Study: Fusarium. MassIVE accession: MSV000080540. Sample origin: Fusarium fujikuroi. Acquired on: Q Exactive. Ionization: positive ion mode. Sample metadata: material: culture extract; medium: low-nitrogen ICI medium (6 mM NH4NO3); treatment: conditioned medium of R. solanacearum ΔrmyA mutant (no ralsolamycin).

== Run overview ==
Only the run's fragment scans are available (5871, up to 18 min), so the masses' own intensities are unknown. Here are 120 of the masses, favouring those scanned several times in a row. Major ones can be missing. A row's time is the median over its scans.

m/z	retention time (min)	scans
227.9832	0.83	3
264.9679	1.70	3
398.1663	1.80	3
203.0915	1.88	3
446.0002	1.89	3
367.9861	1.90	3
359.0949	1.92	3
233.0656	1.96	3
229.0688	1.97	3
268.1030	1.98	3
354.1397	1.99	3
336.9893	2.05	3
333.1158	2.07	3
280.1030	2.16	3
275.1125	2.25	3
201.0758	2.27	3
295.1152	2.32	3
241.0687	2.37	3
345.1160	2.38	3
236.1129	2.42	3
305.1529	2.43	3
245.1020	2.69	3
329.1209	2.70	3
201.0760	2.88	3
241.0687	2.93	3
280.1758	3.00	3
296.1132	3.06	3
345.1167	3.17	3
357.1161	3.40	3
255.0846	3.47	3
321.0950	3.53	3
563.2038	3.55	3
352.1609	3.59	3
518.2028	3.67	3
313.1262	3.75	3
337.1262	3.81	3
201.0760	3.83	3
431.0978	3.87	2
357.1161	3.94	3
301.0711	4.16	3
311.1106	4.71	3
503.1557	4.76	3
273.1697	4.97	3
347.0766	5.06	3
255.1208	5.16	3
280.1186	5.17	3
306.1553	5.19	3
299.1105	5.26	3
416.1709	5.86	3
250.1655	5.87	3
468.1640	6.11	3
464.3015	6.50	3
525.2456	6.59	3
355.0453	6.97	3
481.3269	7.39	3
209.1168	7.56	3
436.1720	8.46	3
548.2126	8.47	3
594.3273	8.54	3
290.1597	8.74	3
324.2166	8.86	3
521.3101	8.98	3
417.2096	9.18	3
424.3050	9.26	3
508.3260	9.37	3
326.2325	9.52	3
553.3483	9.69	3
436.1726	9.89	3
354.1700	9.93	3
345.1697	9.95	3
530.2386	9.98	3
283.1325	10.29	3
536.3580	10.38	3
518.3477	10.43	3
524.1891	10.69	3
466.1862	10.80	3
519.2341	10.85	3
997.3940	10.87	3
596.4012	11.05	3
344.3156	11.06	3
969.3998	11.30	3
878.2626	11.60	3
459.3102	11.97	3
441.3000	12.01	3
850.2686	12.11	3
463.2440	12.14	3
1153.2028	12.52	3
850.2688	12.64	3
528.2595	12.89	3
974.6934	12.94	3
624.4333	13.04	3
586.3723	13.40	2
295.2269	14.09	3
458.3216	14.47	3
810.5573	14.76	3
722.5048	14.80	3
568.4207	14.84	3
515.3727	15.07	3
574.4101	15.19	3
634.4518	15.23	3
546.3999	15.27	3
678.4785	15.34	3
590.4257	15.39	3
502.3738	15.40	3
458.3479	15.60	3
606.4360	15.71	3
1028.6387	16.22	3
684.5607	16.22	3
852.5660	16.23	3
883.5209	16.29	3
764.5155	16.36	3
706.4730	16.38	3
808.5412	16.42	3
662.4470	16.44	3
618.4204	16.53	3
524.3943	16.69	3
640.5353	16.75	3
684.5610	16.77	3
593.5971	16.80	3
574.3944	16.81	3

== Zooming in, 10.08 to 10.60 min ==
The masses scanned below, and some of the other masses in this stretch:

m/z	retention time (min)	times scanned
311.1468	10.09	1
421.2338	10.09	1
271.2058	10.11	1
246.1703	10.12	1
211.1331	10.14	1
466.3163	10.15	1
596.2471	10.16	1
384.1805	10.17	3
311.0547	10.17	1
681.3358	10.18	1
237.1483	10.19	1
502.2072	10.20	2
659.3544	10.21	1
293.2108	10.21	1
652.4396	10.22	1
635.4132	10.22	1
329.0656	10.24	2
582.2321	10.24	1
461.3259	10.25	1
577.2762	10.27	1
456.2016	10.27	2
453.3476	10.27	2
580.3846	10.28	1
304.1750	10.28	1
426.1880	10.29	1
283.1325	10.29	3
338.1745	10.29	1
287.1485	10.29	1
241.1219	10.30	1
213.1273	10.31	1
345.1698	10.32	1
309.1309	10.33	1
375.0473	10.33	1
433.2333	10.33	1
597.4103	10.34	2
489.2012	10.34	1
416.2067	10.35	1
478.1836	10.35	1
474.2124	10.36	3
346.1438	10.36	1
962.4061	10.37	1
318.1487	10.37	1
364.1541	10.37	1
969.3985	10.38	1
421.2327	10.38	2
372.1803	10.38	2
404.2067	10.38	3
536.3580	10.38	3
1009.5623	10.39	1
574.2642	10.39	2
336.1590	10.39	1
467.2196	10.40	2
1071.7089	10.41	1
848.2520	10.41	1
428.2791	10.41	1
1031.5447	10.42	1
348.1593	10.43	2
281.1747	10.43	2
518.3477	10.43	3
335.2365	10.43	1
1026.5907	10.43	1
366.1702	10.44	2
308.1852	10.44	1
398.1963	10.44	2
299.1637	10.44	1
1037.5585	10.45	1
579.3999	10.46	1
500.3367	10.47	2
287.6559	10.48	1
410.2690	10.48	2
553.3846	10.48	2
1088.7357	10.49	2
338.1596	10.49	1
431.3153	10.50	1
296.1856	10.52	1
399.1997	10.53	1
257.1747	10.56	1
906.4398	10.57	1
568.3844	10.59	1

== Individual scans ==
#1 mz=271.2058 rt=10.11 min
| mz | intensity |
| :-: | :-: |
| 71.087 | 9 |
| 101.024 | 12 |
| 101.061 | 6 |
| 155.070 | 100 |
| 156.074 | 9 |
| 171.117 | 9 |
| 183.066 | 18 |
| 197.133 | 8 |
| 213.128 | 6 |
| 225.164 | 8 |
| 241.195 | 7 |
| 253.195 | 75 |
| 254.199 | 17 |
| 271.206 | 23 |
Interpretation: Composition C19H27O+; not identified further.

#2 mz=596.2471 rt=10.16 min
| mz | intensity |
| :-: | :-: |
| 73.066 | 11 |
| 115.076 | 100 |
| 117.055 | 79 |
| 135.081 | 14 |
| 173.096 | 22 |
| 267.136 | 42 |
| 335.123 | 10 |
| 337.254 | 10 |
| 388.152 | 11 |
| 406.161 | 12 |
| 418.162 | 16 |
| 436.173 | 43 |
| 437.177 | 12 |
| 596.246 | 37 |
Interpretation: Likely formula C30H39NO10 ([M+Na]+, ion C30H39NNaO10+). Another ion of the same compound would help confirm this.
Peak assignments: 596.246: precursor | 436.173: C23H27NNaO6+ | 406.161: C19H27NaO8+• | 388.152: C22H23NNaO4+ | 337.254: C24H33O+ | 335.123: C13H21NO9+• | 267.136: C16H20NaO2+ | 173.096: C12H13O+ | 135.081: C9H11O+ | 117.055: C5H9O3+ | 115.076: C6H11O2+ | 73.066: C4H9O+

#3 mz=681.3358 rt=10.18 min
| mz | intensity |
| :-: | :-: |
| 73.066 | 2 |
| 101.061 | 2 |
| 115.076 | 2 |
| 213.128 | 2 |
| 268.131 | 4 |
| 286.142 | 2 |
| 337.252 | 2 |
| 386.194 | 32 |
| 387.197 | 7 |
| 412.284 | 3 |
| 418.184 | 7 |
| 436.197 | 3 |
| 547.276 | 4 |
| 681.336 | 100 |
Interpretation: Ranked ion formulas (unconfirmed): C35H50N2NaO10+ 0.10. By mass alone: 101.061 C5H9O2+, 73.066 C4H9O+.

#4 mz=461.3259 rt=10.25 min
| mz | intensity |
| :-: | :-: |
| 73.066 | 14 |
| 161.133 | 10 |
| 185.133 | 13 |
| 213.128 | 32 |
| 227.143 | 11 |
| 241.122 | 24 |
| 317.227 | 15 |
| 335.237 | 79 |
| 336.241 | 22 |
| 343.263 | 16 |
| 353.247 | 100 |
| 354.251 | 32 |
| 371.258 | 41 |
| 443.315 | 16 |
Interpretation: Composition C28H45O5+; not identified further. Some main peaks are unassigned, so the spectrum may be mixed.

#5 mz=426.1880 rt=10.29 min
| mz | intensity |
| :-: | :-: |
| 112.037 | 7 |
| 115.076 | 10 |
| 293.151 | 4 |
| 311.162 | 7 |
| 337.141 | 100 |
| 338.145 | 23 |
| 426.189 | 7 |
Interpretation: Likely formula C22H29NO6 ([M+Na]+, ion C22H29NNaO6+).
Peak assignments: 426.189: precursor | 337.141: C19H22NaO4+ | 311.162: C18H24NaO3+ | 115.076: C6H11O2+ | 112.037: C3H7NNaO2+

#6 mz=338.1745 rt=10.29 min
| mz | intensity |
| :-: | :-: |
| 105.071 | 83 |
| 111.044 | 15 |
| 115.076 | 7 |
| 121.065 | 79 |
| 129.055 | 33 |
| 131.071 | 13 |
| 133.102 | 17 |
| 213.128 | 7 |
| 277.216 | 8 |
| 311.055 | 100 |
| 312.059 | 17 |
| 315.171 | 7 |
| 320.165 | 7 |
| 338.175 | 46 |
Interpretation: Composition C21H24NO3+; not identified further.
Peak assignments: 338.175: precursor | 320.165: C21H22NO2+ | 213.128: C15H17O+ | 133.102: C10H13+ | 131.071: C6H11O3+ | 129.055: C6H9O3+ | 121.065: C8H9O+ | 115.076: C6H11O2+ | 111.044: C6H7O2+ | 105.071: C8H9+

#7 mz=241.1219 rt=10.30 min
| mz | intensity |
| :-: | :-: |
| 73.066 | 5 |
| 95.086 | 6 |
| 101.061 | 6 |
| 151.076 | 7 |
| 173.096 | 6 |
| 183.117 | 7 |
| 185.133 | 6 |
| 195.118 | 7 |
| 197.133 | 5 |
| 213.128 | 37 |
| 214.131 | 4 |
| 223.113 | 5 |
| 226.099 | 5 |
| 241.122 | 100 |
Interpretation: Composition C16H17O2+; not identified further.
Peak assignments: 241.122: precursor | 226.099: C15H14O2+• | 223.113: C16H15O+ | 213.128: C15H17O+ | 197.133: C15H17+ | 195.118: C15H15+ | 185.133: C14H17+ | 183.117: C14H15+ | 173.096: C12H13O+ | 151.076: C9H11O2+ | 101.061: C5H9O2+ | 95.086: C7H11+ | 73.066: C4H9O+

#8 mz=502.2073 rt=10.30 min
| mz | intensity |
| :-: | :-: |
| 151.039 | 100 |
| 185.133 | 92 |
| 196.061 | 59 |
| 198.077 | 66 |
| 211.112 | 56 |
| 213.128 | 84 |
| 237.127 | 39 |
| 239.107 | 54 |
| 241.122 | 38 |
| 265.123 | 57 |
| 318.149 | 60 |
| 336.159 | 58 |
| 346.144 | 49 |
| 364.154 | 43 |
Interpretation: Likely formula C26H31NO9 ([M+H]+, ion C26H32NO9+).
Peak assignments: 364.154: C22H22NO4+ | 336.159: C21H22NO3+ | 318.149: C21H20NO2+ | 265.123: C18H17O2+ | 241.122: C16H17O2+ | 239.107: C16H15O2+ | 237.127: C17H17O+ | 213.128: C15H17O+ | 211.112: C15H15O+ | 198.077: C9H12NO4+ | 196.061: C9H10NO4+ | 185.133: C14H17+ | 151.039: C8H7O3+

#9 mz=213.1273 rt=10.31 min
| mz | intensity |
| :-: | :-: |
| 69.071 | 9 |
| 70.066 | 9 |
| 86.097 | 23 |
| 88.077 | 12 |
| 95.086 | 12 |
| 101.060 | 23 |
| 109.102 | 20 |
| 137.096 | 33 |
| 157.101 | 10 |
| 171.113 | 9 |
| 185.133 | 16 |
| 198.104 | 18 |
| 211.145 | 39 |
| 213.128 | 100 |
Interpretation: Precursor loses CO to 185.133. By mass alone: 157.101 C12H13+, 137.096 C9H13O+, 109.102 C8H13+, 95.086 C7H11+, 69.071 C5H9+.

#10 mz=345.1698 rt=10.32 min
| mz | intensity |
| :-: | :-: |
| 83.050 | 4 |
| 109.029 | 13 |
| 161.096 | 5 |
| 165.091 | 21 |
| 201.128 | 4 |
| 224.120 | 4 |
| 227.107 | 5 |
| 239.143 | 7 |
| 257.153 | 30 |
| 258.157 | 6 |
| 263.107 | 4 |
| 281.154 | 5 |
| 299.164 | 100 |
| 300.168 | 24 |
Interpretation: Composition C20H25O5+; not identified further.
Peak assignments: 299.164: C19H23O3+ | 281.154: C19H21O2+ | 263.107: C18H15O2+ | 257.153: C17H21O2+ | 239.143: C17H19O+ | 227.107: C15H15O2+ | 201.128: C14H17O+ | 165.091: C10H13O2+ | 161.096: C11H13O+ | 109.029: C6H5O2+ | 83.050: C5H7O+

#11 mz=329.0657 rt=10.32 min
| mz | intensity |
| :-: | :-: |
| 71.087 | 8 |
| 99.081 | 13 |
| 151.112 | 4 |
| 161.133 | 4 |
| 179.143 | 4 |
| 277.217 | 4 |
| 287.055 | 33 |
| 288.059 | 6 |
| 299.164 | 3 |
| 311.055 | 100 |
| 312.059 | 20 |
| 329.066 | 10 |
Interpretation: Likely formula C17H12O7 ([M+H]+, ion C17H13O7+).
Peak assignments: 329.066: precursor | 311.055: C17H11O6+ | 287.055: C15H11O6+

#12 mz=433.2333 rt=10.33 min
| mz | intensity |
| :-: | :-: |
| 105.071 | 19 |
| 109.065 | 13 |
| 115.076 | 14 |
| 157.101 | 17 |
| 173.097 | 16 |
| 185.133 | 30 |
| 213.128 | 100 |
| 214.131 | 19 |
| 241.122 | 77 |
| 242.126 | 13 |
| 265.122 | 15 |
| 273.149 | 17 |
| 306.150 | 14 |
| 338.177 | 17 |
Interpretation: Likely formula C23H29NO6 ([M+NH4]+, ion C23H33N2O6+).
Peak assignments: 338.177: C21H24NO3+ | 306.150: C20H20NO2+ | 273.149: C17H21O3+ | 241.122: C16H17O2+ | 213.128: C15H17O+ | 185.133: C14H17+ | 173.097: C12H13O+ | 157.101: C12H13+ | 115.076: C6H11O2+ | 109.065: C7H9O+ | 105.071: C8H9+

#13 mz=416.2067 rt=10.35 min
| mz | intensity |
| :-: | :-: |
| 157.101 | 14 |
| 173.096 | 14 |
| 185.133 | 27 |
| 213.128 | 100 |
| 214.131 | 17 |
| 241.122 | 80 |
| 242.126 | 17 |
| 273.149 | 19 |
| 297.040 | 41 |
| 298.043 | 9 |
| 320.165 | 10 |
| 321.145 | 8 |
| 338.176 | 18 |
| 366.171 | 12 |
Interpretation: Comes out with scan 12, and together they fit one molecule, C23H29NO6, as [M+NH4]+ there and [M+H]+ here. So this ion is probably C23H30NO6+.
Chance of each structure for C23H29NO6 [M+H]+: 0.20 CC=C(C=C(C)C=C(C)C=CC=C(C)C(=O)C1C(=O)NC2(O)CCOC12)C(=O)OC | 0.80 something else
Peak assignments: 366.171: C22H24NO4+ | 338.176: C21H24NO3+ | 320.165: C21H22NO2+ | 273.149: C17H21O3+ | 241.122: C16H17O2+ | 213.128: C15H17O+ | 185.133: C14H17+ | 173.096: C12H13O+ | 157.101: C12H13+

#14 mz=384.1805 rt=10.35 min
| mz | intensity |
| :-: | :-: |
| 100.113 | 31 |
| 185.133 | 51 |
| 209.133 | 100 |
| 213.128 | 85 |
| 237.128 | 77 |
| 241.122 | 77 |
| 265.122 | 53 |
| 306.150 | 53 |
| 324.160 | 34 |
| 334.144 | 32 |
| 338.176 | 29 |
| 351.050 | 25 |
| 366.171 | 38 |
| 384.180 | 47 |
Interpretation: Composition C22H26NO5+; not identified further.
Peak assignments: 384.180: precursor | 366.171: C22H24NO4+ | 338.176: C21H24NO3+ | 334.144: C21H20NO3+ | 324.160: C20H22NO3+ | 306.150: C20H20NO2+ | 265.122: C18H17O2+ | 241.122: C16H17O2+ | 237.128: C17H17O+ | 213.128: C15H17O+ | 209.133: C16H17+ | 185.133: C14H17+ | 100.113: C6H14N+

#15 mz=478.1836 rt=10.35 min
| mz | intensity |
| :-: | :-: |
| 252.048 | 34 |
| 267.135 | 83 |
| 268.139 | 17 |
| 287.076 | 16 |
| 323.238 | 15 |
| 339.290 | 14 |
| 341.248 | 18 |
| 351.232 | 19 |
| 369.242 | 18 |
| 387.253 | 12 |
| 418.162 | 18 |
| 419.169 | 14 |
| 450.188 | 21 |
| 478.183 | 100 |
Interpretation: Composition C25H29NNaO7+; not identified further. Another ion of the same compound would help confirm this.
Peak assignments: 478.183: precursor | 418.162: C23H25NNaO5+ | 287.076: C13H14NNaO5+• | 267.135: C16H20NaO2+ | 252.048: C9H11NNaO6+

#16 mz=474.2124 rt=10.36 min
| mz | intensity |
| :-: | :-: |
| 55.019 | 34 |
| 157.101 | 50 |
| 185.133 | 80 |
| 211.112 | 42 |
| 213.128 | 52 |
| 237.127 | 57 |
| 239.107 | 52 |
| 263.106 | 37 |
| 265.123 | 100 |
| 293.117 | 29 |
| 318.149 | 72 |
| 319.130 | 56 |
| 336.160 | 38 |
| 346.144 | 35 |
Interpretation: Probably not a sample metabolite as such: calcium adduct ion, CaC16H39N4O7Cl+.

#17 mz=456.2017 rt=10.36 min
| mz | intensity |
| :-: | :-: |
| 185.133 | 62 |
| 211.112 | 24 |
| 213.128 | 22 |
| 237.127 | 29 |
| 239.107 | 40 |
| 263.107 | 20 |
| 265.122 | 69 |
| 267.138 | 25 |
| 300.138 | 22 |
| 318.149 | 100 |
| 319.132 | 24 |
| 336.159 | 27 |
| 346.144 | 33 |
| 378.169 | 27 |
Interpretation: Likely formula C25H29NO7 ([M+H]+, ion C25H30NO7+).
Peak assignments: 378.169: C20H26O7+• | 346.144: C22H20NO3+ | 336.159: C21H22NO3+ | 318.149: C21H20NO2+ | 267.138: C18H19O2+ | 265.122: C18H17O2+ | 263.107: C18H15O2+ | 239.107: C16H15O2+ | 237.127: C17H17O+ | 213.128: C15H17O+ | 211.112: C15H15O+ | 185.133: C14H17+

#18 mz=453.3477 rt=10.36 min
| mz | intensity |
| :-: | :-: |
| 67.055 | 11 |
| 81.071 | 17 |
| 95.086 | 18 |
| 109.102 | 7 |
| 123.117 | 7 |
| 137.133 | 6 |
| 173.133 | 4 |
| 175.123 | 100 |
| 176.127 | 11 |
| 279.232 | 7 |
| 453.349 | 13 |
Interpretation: Tentative composition C29H45N2O2+.
Peak assignments: 453.349: precursor | 279.232: C18H31O2+ | 175.123: C11H15N2+ | 173.133: C13H17+ | 137.133: C10H17+ | 123.117: C9H15+ | 109.102: C8H13+ | 95.086: C7H11+ | 81.071: C6H9+ | 67.055: C5H7+

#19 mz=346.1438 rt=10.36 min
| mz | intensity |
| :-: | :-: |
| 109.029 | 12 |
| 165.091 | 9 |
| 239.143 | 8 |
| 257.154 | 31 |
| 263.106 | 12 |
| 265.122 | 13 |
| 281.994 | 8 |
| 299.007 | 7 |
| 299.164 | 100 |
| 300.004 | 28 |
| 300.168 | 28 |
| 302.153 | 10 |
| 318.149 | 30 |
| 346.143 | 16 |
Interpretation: Composition C22H20NO3+; not identified further. Another ion of the same compound would help confirm this. Some main peaks are unassigned, so the spectrum may be mixed.

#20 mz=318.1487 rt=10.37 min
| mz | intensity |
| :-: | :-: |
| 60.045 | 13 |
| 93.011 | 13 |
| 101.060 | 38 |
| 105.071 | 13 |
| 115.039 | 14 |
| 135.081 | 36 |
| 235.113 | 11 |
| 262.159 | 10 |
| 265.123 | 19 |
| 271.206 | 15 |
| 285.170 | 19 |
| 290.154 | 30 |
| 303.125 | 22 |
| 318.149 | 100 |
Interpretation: Composition C21H20NO2+; not identified further. Another ion of the same compound would help confirm this.
Peak assignments: 318.149: precursor | 303.125: C20H17NO2+• | 290.154: C20H20NO+ | 265.123: C18H17O2+ | 235.113: C17H15O+ | 135.081: C9H11O+ | 105.071: C8H9+ | 101.060: C5H9O2+ | 60.045: C2H6NO+

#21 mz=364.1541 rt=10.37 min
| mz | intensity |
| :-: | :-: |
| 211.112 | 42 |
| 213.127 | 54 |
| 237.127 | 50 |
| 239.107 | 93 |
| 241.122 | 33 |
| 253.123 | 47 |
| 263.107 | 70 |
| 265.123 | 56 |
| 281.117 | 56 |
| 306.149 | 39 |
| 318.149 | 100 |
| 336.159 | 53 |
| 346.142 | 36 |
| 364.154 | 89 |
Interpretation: Composition C22H22NO4+; not identified further.
Peak assignments: 364.154: precursor | 336.159: C21H22NO3+ | 318.149: C21H20NO2+ | 306.149: C20H20NO2+ | 281.117: C18H17O3+ | 265.123: C18H17O2+ | 263.107: C18H15O2+ | 253.123: C17H17O2+ | 241.122: C16H17O2+ | 239.107: C16H15O2+ | 237.127: C17H17O+ | 213.127: C15H17O+ | 211.112: C15H15O+

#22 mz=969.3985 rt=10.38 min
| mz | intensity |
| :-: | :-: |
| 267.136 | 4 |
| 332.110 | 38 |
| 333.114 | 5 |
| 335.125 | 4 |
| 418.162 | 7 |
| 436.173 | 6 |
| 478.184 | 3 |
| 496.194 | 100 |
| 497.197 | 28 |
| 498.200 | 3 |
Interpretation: Tentative composition C50H62N2NaO16+.
Peak assignments: 436.173: C23H27NNaO6+ | 332.110: C15H19NNaO6+

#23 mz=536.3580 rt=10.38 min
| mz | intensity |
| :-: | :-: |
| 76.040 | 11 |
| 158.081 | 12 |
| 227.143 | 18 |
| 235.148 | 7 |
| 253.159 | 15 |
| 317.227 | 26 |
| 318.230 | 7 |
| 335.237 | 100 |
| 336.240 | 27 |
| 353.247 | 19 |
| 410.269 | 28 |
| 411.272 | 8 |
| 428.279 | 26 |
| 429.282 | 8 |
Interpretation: Likely formula C30H49NO7 ([M+H]+, ion C30H50NO7+). Some main peaks are unassigned, so the spectrum may be mixed.

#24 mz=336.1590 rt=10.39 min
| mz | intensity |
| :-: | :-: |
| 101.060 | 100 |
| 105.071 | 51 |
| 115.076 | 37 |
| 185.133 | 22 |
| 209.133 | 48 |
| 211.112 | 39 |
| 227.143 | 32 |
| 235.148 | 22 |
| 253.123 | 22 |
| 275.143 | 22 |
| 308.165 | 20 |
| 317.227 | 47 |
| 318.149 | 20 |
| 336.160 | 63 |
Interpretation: Composition C21H22NO3+; not identified further.
Peak assignments: 336.160: precursor | 318.149: C21H20NO2+ | 308.165: C20H22NO2+ | 275.143: C20H19O+ | 253.123: C17H17O2+ | 235.148: C18H19+ | 227.143: C16H19O+ | 211.112: C15H15O+ | 209.133: C16H17+ | 185.133: C14H17+ | 115.076: C6H11O2+ | 105.071: C8H9+ | 101.060: C5H9O2+

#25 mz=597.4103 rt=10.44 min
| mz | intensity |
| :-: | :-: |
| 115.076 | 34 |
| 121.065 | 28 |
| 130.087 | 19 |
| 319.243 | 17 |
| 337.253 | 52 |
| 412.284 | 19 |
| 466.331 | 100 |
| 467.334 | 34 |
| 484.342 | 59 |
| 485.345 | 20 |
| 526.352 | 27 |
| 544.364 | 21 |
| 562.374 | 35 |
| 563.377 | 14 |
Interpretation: Likely formula C32H53NO8 ([M+NH4]+, ion C32H57N2O8+). Class: Steroids and steroid derivatives.
Peak assignments: 562.374: C32H52NO7+ | 544.364: C32H50NO6+ | 526.352: C29H50O8+• | 412.284: C23H40O6+• | 319.243: C24H31+ | 130.087: C6H12NO2+ | 121.065: C8H9O+ | 115.076: C6H11O2+

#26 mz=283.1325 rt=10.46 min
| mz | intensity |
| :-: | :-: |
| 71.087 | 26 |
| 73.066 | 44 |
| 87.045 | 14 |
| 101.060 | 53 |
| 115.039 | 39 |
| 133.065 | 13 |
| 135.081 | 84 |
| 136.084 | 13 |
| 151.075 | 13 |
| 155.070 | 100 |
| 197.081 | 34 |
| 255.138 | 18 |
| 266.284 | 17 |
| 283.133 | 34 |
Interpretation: Composition C18H19O3+; not identified further.
Peak assignments: 283.133: precursor | 255.138: C17H19O2+ | 155.070: C8H11O3+ | 151.075: C9H11O2+ | 135.081: C9H11O+ | 133.065: C9H9O+ | 115.039: C5H7O3+ | 101.060: C5H9O2+ | 87.045: C4H7O2+ | 73.066: C4H9O+ | 71.087: C5H11+

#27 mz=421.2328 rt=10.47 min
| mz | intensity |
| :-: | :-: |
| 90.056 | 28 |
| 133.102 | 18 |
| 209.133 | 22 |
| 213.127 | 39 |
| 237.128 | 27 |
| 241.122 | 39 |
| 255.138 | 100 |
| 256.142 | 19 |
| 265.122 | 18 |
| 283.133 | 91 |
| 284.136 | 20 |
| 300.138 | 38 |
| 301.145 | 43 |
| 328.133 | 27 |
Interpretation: By mass alone: 133.102 C10H13+, 90.056 C3H8NO2+.

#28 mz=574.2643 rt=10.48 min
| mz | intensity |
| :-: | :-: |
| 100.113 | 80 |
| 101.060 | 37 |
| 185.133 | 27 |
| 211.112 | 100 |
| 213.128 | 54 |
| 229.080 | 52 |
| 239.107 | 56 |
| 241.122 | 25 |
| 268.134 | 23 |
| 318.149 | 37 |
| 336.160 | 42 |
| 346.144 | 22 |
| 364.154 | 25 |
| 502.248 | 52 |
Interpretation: Likely formula C30H39NO10 ([M+H]+, ion C30H40NO10+).
Peak assignments: 502.248: C27H36NO8+ | 364.154: C22H22NO4+ | 346.144: C19H22O6+• | 336.160: C21H22NO3+ | 318.149: C21H20NO2+ | 268.134: C17H18NO2+ | 241.122: C16H17O2+ | 239.107: C16H15O2+ | 213.128: C15H17O+ | 211.112: C15H15O+ | 185.133: C14H17+ | 101.060: C5H9O2+ | 100.113: C6H14N+

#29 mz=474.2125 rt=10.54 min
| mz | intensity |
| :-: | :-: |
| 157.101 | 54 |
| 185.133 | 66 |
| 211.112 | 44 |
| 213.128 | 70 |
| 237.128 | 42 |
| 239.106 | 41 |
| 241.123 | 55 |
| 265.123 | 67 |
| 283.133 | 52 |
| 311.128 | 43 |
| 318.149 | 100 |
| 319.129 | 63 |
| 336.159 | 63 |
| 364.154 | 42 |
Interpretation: Probably not a sample metabolite as such: calcium adduct ion, CaC16H39N4O7Cl+.

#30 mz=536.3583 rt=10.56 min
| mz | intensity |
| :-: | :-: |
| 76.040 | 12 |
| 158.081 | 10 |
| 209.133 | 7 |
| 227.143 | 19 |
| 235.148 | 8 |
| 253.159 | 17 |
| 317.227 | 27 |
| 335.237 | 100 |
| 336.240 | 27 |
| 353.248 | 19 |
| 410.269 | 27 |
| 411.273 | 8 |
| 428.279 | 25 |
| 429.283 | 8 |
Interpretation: Likely formula C30H49NO7 ([M+H]+, ion C30H50NO7+). Some main peaks are unassigned, so the spectrum may be mixed.

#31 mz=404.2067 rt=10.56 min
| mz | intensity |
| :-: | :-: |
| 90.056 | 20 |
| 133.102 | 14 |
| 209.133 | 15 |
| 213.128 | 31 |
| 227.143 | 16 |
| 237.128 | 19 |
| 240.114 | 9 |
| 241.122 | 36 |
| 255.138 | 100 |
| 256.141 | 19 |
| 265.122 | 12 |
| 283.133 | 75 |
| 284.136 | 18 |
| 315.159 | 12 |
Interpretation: Likely formula C22H29NO6 ([M+H]+, ion C22H30NO6+).
Peak assignments: 315.159: C19H23O4+ | 283.133: C18H19O3+ | 255.138: C17H19O2+ | 241.122: C16H17O2+ | 237.128: C17H17O+ | 227.143: C16H19O+ | 213.128: C15H17O+ | 209.133: C16H17+ | 133.102: C10H13+ | 90.056: C3H8NO2+

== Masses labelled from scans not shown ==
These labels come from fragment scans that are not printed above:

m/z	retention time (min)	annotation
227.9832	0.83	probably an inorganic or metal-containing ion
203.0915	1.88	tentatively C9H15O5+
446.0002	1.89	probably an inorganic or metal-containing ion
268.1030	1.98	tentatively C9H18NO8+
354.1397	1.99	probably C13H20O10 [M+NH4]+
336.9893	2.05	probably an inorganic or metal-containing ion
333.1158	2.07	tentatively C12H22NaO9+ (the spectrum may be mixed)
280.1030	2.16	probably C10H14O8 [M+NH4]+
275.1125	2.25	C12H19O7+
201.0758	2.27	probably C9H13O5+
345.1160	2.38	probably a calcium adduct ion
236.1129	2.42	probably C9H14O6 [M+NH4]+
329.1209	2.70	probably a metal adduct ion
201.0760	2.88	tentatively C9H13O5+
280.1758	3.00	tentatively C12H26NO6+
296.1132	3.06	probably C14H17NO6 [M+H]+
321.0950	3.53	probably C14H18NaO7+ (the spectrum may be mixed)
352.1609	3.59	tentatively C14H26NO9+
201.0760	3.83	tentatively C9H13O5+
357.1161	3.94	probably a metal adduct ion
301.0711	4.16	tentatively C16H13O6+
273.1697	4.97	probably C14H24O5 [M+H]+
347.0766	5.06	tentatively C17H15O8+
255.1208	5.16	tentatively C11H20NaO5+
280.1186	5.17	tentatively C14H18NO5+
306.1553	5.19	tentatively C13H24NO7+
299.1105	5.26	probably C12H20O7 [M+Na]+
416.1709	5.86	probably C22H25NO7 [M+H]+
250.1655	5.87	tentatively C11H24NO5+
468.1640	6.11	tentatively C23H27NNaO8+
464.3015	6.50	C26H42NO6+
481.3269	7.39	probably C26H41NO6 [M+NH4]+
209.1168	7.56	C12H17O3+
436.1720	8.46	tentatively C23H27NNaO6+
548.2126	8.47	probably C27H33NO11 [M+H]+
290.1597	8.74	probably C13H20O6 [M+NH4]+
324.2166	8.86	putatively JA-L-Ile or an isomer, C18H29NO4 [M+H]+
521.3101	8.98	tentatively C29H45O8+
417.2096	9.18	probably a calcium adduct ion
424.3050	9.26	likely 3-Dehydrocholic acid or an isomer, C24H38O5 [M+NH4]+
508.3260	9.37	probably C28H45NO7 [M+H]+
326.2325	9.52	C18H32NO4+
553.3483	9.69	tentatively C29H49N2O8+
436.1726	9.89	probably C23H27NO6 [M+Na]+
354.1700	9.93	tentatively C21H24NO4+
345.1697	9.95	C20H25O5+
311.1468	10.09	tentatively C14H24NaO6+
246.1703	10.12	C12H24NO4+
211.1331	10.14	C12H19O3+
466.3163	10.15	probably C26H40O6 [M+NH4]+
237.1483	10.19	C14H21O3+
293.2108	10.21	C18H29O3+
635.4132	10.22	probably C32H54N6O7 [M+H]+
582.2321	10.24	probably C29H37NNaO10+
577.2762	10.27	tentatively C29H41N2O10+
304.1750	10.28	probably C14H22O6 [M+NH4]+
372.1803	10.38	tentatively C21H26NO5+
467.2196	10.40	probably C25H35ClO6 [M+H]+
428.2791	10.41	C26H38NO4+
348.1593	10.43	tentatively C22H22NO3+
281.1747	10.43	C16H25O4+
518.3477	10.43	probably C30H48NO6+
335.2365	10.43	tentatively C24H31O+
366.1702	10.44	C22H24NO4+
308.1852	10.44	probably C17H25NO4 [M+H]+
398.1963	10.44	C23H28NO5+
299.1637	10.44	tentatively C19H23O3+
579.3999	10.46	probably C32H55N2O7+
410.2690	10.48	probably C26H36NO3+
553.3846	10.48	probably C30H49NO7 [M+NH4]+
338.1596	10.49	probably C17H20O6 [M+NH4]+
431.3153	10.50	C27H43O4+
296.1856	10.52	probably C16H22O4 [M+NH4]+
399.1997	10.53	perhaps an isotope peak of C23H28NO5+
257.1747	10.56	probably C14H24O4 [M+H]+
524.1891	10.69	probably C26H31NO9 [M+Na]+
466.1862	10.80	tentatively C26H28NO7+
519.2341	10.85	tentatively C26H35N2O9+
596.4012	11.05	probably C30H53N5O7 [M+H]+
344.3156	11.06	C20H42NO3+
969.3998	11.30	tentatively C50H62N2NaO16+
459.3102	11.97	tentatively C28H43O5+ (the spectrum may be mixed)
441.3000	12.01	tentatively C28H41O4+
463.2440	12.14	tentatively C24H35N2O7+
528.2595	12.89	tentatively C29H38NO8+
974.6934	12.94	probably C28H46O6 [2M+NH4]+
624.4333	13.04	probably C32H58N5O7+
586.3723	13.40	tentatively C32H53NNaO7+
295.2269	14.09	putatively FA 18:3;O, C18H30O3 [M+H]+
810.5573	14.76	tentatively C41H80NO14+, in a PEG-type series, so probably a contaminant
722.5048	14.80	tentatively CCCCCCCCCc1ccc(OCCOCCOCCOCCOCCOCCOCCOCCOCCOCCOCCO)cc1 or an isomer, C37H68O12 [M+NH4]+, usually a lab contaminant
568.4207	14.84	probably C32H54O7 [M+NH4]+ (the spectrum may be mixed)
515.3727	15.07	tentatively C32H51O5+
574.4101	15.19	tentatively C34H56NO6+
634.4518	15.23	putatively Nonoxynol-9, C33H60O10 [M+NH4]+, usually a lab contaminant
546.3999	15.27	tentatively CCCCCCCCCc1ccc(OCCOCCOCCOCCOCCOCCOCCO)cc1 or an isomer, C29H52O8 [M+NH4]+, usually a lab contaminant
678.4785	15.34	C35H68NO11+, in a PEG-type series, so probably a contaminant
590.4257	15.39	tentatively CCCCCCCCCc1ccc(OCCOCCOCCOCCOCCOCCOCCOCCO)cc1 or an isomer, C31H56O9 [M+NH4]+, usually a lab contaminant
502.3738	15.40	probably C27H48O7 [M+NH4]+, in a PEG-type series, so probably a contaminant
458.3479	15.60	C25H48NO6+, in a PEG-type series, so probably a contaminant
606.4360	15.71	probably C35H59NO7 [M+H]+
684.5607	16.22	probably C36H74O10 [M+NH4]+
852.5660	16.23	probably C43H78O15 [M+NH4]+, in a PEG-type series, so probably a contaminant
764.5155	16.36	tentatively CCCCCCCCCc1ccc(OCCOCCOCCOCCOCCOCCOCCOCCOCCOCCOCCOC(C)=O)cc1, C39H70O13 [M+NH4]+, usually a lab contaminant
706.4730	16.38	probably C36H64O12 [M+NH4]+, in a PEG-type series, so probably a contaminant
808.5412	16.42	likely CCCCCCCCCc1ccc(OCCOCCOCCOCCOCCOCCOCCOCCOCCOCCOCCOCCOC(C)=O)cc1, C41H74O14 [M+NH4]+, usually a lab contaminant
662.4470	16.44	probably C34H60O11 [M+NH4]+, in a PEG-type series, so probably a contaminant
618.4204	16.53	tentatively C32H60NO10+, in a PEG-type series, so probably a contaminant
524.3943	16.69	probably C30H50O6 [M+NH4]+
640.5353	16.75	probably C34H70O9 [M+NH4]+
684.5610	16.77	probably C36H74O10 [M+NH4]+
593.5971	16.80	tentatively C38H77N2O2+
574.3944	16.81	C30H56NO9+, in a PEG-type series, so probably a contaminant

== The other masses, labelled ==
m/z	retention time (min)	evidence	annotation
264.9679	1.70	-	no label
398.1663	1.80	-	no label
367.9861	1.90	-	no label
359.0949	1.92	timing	probably [M+Na]+ of the molecule that gives 354.1397 (C13H20O10)
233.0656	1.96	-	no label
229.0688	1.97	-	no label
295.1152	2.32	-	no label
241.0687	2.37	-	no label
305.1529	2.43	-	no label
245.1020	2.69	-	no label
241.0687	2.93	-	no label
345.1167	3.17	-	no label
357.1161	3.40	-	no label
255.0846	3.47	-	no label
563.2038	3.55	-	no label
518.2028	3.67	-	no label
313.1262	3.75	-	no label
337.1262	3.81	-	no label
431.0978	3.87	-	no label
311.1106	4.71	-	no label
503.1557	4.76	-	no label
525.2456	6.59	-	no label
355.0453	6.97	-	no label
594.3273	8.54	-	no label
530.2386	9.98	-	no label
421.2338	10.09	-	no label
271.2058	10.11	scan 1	probably C19H27O+
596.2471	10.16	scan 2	probably C30H39NO10 [M+Na]+
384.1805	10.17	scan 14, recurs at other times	C22H26NO5+ (perhaps background, or a peak's tail)
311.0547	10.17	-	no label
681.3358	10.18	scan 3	no label
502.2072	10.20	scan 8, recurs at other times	probably C26H31NO9 [M+H]+ (perhaps background, or a peak's tail)
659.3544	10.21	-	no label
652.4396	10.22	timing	probably [M+NH4]+ of the molecule that gives 635.4132 (C32H54N6O7)
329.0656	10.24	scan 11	probably C17H12O7 [M+H]+
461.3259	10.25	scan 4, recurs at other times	probably C28H45O5+ (the spectrum may be mixed) (perhaps background, or a peak's tail)
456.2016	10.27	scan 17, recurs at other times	probably C25H29NO7 [M+H]+ (perhaps background, or a peak's tail)
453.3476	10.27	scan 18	tentatively C29H45N2O2+
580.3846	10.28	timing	probably [M+H]+ of the molecule that gives 597.4103 (C32H53NO8)
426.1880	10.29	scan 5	probably C22H29NO6 [M+Na]+
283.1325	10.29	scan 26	C18H19O3+
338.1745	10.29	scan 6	C21H24NO3+
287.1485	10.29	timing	probably [M+H]+ of the molecule that gives 304.1750 (C14H22O6)
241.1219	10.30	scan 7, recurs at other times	C16H17O2+ (perhaps background, or a peak's tail)
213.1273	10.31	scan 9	no label
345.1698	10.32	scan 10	C20H25O5+
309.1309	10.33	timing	probably [M+Na]+ of the molecule that gives 304.1750 (C14H22O6)
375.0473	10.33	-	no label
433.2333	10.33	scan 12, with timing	probably [M+NH4]+ of the molecule that gives 416.2067 (C23H29NO6)
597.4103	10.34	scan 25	probably C32H53NO8 [M+NH4]+
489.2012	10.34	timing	probably [M+Na]+ of the molecule that gives 467.2196 (C25H35ClO6)
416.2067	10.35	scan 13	probably C23H29NO6 [M+H]+
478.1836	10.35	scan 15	probably C25H29NNaO7+
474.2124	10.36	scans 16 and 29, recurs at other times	probably a calcium adduct ion (perhaps background, or a peak's tail)
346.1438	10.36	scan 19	probably C22H20NO3+ (the spectrum may be mixed)
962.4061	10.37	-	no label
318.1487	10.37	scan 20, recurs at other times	probably C21H20NO2+ (perhaps background, or a peak's tail)
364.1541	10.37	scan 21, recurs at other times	C22H22NO4+ (perhaps background, or a peak's tail)
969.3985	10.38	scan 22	tentatively C50H62N2NaO16+
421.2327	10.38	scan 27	no label
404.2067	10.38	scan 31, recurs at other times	probably C22H29NO6 [M+H]+ (perhaps background, or a peak's tail)
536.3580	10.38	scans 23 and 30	probably C30H49NO7 [M+H]+ (the spectrum may be mixed)
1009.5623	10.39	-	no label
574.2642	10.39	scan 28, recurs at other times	probably C30H39NO10 [M+H]+ (perhaps background, or a peak's tail)
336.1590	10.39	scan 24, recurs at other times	C21H22NO3+ (perhaps background, or a peak's tail)
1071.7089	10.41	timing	probably [2M+H]+ of the molecule that gives 536.3580 (C30H49NO7)
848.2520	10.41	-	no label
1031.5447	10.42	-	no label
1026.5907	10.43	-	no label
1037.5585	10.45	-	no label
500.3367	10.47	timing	probably [M+H-2H2O]+ of the molecule that gives 553.3846 (C30H49NO7)
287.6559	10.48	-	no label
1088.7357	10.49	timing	probably [2M+NH4]+ of the molecule that gives 553.3846 (C30H49NO7)
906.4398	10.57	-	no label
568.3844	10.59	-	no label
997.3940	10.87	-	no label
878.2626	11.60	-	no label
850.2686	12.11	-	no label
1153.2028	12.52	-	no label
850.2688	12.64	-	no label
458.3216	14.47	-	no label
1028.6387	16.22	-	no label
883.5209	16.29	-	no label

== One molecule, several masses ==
- At 1.99 min, 2 masses probably come from one molecule, C13H20O10: 354.1397 [M+NH4]+ and 359.0949 [M+Na]+.
- At 10.22 min, 2 masses probably come from one molecule, C32H54N6O7: 635.4132 [M+H]+ and 652.4396 [M+NH4]+.
- At 10.28 min, 3 masses probably come from one molecule, C14H22O6: 304.1750 [M+NH4]+, 287.1485 [M+H]+ and 309.1309 [M+Na]+.
- At 10.34 min, 2 masses probably come from one molecule, C32H53NO8: 597.4103 [M+NH4]+ and 580.3846 [M+H]+.
- At 10.35 min, 2 masses probably come from one molecule, C23H29NO6: 416.2067 [M+H]+ and 433.2333 [M+NH4]+.
- At 10.38 min, 2 masses probably come from one molecule, C30H49NO7: 536.3580 [M+H]+ and 1071.7089 [2M+H]+.
- At 10.40 min, 2 masses probably come from one molecule, C25H35ClO6: 467.2196 [M+H]+ and 489.2012 [M+Na]+.
- At 10.48 min, 3 masses probably come from one molecule, C30H49NO7: 553.3846 [M+NH4]+, 500.3367 [M+H-2H2O]+ and 1088.7357 [2M+NH4]+.